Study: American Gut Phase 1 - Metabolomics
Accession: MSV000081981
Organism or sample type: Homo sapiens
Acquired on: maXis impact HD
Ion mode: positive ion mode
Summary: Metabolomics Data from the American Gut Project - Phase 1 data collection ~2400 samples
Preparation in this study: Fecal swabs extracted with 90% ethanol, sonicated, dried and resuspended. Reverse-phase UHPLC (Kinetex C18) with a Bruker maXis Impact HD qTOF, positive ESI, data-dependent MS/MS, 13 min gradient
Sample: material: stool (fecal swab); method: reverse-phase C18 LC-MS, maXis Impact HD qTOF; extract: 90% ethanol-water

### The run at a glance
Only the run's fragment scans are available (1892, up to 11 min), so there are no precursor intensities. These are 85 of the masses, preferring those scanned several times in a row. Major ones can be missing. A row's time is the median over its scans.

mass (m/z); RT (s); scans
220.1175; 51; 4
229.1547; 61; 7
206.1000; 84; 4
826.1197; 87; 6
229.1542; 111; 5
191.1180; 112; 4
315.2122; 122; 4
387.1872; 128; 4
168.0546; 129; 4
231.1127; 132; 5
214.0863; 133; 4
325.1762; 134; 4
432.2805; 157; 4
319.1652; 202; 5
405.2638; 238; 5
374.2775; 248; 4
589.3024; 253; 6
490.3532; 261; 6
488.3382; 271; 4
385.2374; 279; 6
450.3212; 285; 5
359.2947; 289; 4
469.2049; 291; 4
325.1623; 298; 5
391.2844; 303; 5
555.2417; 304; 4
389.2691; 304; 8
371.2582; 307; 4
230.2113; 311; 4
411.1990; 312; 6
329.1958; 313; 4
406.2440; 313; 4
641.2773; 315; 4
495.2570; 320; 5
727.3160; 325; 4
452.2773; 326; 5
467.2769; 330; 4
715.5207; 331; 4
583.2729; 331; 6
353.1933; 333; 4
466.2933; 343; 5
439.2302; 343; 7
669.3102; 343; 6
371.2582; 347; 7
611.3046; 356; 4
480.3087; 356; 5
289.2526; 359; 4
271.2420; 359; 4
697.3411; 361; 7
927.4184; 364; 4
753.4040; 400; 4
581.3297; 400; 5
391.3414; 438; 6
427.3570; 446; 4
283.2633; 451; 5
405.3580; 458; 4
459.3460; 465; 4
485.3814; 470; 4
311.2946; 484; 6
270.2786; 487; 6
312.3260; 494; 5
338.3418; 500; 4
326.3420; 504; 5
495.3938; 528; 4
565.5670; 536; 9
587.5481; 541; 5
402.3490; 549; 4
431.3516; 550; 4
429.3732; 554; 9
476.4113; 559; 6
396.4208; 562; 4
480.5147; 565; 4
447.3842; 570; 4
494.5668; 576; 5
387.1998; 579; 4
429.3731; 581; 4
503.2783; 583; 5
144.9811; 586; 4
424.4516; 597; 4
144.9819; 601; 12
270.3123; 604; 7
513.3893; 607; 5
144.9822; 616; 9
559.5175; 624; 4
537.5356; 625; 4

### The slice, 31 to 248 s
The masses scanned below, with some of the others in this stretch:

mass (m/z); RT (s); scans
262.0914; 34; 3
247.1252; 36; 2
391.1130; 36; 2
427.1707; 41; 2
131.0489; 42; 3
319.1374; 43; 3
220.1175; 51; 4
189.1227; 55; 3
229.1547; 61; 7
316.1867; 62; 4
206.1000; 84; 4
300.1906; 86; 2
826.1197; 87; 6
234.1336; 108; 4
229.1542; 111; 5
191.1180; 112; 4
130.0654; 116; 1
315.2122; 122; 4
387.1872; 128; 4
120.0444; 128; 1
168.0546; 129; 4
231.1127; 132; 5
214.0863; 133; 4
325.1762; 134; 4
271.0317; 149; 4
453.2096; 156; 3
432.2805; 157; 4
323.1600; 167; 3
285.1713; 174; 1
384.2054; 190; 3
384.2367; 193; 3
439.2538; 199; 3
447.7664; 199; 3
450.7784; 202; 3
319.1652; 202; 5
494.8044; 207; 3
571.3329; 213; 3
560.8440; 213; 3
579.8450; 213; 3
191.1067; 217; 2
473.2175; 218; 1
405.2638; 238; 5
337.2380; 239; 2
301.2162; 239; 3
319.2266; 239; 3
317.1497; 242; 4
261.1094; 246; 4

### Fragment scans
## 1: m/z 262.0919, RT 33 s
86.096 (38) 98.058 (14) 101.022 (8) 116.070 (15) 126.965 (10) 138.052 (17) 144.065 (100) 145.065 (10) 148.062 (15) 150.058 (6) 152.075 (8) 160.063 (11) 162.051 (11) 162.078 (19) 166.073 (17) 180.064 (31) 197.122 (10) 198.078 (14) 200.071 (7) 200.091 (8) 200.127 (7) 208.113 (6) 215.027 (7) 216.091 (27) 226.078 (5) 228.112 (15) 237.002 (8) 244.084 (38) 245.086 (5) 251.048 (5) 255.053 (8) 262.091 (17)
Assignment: Tentative composition C10H16NO7+. Estimated probability 0.59. Class: Carboxylic acids and derivatives.
Chance of each structure for C10H15NO7 [M+H]+:
38% 2-(3-carboxypropanoylamino)hexanedioic acid, O=C(O)CCCC(NC(=O)CCC(=O)O)C(=O)O
62% other
Assigned peaks:
86.096: C5H12N+
116.070: C5H10NO2+
144.065: C6H10NO3+
200.091: C9H14NO4+ (CH2O3 lost)
262.091: precursor

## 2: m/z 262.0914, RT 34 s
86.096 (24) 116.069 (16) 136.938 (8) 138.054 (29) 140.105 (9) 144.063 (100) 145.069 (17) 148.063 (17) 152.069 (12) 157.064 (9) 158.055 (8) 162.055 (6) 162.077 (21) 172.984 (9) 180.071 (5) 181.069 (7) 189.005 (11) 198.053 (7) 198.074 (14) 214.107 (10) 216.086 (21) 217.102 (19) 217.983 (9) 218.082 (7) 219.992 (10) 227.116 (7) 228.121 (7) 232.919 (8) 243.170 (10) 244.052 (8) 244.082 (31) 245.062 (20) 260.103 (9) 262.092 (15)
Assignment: Neutral losses: CH2O2 to 216.086. Small ions: 162.077 C7H8N5+, 86.096 C5H12N+. Formula: undetermined. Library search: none.

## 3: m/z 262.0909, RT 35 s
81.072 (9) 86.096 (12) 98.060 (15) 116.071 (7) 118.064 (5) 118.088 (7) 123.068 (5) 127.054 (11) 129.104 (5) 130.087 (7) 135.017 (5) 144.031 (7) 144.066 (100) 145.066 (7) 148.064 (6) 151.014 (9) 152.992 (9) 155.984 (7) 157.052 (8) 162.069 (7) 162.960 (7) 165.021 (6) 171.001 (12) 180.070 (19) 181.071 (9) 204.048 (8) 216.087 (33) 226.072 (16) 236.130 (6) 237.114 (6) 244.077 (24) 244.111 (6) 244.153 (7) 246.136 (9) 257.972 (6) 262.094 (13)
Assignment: Neutral losses: CH2O2 to 216.087. Small ions: 127.054 C10H7+, 116.071 C5H10NO2+, 98.060 C5H8NO+, 86.096 C5H12N+. Formula: undetermined. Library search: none.

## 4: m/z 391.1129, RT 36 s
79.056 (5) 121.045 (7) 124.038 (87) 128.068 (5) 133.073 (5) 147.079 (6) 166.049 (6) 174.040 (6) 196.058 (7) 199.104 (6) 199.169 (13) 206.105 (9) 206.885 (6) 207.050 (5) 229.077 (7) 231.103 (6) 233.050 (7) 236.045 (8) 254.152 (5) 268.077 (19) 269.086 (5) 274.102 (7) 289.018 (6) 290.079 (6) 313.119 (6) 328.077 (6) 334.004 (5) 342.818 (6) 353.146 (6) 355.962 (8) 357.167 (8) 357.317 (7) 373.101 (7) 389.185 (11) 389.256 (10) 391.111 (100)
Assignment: Small ions: 174.040 C6H8NO5+. Formula: undetermined. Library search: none.

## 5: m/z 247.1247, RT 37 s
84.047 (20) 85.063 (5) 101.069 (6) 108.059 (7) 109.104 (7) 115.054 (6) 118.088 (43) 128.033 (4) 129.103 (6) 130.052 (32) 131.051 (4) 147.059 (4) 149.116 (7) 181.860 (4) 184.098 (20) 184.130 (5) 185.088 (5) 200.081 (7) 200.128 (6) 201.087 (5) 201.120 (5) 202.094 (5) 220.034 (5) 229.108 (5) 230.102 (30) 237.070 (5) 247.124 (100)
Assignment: Neutral losses: CH2O2 to 201.120. Small ions: 129.103 C6H13N2O+. Formula: undetermined. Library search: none.

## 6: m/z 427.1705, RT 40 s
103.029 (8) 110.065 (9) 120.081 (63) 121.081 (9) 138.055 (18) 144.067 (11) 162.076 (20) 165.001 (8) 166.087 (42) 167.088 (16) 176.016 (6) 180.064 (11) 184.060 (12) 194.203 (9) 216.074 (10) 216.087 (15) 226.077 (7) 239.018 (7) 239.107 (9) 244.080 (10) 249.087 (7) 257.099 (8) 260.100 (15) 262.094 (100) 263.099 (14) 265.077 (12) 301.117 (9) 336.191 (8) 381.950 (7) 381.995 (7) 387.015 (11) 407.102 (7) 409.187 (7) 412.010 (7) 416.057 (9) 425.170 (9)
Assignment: Small ions: 162.076 C6H12NO4+, 138.055 C7H8NO2+, 120.081 C8H10N+. Formula: undetermined. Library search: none.

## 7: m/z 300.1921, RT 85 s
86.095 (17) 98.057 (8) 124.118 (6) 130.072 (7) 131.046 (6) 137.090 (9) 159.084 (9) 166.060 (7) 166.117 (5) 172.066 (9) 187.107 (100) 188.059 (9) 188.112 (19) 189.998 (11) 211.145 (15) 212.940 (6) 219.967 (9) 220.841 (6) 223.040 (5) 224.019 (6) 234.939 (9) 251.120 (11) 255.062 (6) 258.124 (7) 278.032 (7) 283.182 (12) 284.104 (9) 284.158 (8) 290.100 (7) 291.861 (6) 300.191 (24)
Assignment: Tentative composition C14H26N3O4+. This spectrum alone may not be enough to confirm it.

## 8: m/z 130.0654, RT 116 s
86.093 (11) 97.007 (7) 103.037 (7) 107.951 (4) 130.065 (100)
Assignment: The ion is C9H8N+. May be an in-source fragment.

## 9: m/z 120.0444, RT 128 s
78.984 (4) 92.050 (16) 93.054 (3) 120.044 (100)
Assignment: Likely formula C7H5NO ([M+H]+, ion C7H6NO+). Estimated probability 0.98.
Chance of each structure for C7H5NO [M+H]+:
28% Benzisoxazole, c1ccc2oncc2c1
7% 2-Hydroxybenzonitrile, N#Cc1ccccc1O
6% Anthranil, c1ccc2nocc2c1
59% other
Assigned peaks:
92.050: C6H6N+ (CO lost)
120.044: precursor

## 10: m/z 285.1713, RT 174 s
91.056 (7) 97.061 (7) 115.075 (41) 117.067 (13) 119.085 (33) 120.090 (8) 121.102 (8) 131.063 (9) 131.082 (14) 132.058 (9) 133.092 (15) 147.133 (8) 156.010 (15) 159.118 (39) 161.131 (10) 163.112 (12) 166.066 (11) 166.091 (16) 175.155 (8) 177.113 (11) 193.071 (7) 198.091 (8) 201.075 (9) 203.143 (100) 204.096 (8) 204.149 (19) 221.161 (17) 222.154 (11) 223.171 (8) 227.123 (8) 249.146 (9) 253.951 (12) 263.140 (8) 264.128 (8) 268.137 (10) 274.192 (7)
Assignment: Small ions: 163.112 C11H15O+, 119.085 C9H11+. Formula: undetermined. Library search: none.

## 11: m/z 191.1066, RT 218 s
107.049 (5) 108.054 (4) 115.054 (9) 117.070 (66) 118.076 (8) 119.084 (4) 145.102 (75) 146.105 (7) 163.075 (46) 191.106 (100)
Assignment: The ion is C12H15O2+. May be an in-source fragment. Estimated probability 1.00.
Assigned peaks:
107.049: C7H7O+ (C5H8O lost)
115.054: C9H7+ (C3H8O2 lost)
117.070: C9H9+ (C3H6O2 lost)
145.102: C11H13+ (CH2O2 lost)
163.075: C10H11O2+ (C2H4 lost)
191.106: precursor

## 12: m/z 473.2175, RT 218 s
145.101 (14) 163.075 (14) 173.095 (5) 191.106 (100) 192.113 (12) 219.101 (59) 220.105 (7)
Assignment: The ion is C26H33O8+. Estimated probability 0.98.
Assigned peaks:
145.101: C11H13+
163.075: C10H11O2+
191.106: C12H15O2+
219.101: C13H15O3+

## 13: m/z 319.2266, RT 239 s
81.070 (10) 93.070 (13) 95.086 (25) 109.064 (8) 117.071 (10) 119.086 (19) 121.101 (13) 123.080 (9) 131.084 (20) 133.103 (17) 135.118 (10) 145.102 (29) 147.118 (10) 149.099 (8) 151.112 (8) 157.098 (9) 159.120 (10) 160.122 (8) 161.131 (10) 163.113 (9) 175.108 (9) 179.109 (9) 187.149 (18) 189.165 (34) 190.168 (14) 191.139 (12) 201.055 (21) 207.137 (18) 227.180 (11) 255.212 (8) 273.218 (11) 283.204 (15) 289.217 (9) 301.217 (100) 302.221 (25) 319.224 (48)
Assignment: The ion is C20H31O3+. This scan alone may not settle the call. Estimated probability 0.98.
Assigned peaks:
81.070: C6H9+
93.070: C7H9+
95.086: C7H11+
117.071: C9H9+
119.086: C9H11+
121.101: C9H13+
123.080: C8H11O+
135.118: C10H15+
145.102: C11H13+
151.112: C10H15O+
187.149: C14H19+
207.137: C13H19O2+
227.180: C17H23+ (C3H8O3 lost)
289.217: C19H29O2+ (CH2O lost)
301.217: C20H29O2+ (H2O lost)
319.224: precursor

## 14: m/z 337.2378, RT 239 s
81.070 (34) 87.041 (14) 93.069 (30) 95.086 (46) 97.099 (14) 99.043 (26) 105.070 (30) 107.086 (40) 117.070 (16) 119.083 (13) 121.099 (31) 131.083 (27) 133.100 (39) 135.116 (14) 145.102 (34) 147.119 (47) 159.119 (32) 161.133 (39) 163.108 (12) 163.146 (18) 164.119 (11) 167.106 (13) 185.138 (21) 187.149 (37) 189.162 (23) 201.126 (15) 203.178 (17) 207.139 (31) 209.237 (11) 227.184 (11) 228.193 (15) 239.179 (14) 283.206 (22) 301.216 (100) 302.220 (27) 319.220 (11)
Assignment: The ion is C20H33O4+. Estimated probability 0.99.
Assigned peaks:
81.070: C6H9+
93.069: C7H9+
95.086: C7H11+
99.043: C5H7O2+
105.070: C8H9+
107.086: C8H11+
117.070: C9H9+
133.100: C10H13+
145.102: C11H13+
161.133: C12H17+
164.119: C11H16O+•
167.106: C10H15O2+
187.149: C14H19+
207.139: C13H19O2+
239.179: C18H23+
283.206: C20H27O+ (3 H2O lost)
301.216: C20H29O2+ (2 H2O lost)

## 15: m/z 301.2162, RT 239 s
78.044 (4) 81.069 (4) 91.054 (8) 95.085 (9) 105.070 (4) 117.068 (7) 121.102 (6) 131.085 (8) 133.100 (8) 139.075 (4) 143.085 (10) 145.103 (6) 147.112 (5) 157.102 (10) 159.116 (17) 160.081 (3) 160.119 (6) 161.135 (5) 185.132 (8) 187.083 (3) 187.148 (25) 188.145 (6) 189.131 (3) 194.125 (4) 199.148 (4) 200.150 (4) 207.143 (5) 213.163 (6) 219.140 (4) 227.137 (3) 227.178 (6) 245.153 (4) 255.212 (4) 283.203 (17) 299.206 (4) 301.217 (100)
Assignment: The ion is C20H29O2+.

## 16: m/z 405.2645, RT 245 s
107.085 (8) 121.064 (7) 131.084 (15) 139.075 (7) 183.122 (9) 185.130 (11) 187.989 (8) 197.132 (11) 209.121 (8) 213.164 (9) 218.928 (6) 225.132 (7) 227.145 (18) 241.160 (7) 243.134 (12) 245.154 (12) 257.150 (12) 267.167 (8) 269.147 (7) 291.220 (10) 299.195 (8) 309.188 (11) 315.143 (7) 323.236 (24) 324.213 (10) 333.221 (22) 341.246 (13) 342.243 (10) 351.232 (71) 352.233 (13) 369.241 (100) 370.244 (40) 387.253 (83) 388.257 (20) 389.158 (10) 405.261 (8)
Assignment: Likely formula C24H36O5 ([M+H]+, ion C24H37O5+).

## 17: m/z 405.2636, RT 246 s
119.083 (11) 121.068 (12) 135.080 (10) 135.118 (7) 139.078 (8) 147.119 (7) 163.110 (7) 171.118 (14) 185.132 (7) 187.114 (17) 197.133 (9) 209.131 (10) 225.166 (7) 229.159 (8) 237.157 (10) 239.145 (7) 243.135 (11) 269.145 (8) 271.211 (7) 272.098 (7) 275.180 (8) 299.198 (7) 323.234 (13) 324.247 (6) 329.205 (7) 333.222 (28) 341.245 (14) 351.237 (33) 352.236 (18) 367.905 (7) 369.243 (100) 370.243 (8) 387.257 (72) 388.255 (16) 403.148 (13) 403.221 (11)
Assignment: Likely formula C24H36O5 ([M+H]+, ion C24H37O5+).

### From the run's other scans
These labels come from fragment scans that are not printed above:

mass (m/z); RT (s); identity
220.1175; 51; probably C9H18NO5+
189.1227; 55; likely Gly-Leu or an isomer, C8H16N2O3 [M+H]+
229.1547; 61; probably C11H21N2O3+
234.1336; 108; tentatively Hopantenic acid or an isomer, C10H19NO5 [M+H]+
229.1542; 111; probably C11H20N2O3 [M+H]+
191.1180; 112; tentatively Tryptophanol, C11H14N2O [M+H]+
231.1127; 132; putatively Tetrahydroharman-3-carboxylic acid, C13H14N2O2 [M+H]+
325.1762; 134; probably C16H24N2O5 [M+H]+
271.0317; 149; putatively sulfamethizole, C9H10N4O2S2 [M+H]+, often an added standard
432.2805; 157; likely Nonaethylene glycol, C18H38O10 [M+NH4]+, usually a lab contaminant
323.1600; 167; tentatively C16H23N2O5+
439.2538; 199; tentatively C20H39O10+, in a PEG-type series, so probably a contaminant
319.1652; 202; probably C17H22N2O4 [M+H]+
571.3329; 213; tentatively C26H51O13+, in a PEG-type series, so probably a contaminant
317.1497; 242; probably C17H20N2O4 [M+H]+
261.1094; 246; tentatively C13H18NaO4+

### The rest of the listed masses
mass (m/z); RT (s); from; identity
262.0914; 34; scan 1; tentatively C10H16NO7+
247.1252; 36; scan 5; unlabelled
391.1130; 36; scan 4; unlabelled
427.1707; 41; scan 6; unlabelled
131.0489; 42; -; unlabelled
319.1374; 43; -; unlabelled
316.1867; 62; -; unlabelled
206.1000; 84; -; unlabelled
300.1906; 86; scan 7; tentatively C14H26N3O4+
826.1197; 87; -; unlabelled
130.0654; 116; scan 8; probably C9H8N+
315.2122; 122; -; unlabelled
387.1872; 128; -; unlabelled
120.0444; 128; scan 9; probably C7H5NO [M+H]+
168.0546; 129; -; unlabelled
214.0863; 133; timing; probably [M+H-NH3]+ of the molecule that gives 231.1127 (putatively Tetrahydroharman-3-carboxylic acid)
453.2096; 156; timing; probably [M+K]+ of the molecule that gives 432.2805 (likely Nonaethylene glycol), usually a lab contaminant
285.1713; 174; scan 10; unlabelled
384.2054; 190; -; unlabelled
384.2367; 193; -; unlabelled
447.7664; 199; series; likely a PEG-type polymer or detergent, in a series 44.026 Da apart in neutral mass
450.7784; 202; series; likely a PEG-type polymer or detergent, in a series 44.026 Da apart in neutral mass
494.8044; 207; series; likely a PEG-type polymer or detergent, in a series 44.026 Da apart in neutral mass
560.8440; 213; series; likely a PEG-type polymer or detergent, in a series 44.026 Da apart in neutral mass
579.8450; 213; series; likely a PEG-type polymer or detergent, in a series 44.026 Da apart in neutral mass
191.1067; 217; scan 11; C12H15O2+
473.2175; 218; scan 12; C26H33O8+
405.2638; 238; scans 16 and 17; probably C24H36O5 [M+H]+
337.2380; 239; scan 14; C20H33O4+
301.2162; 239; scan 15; probably C20H29O2+
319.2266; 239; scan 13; probably C20H31O3+

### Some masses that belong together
- At 132 s, 2 masses probably come from one molecule, putatively Tetrahydroharman-3-carboxylic acid (C13H14N2O2): 231.1127 [M+H]+ and 214.0863 [M+H-NH3]+.
- At 157 s, 2 masses probably come from one molecule, likely Nonaethylene glycol (C18H38O10), usually a lab contaminant: 432.2805 [M+NH4]+ and 453.2096 [M+K]+.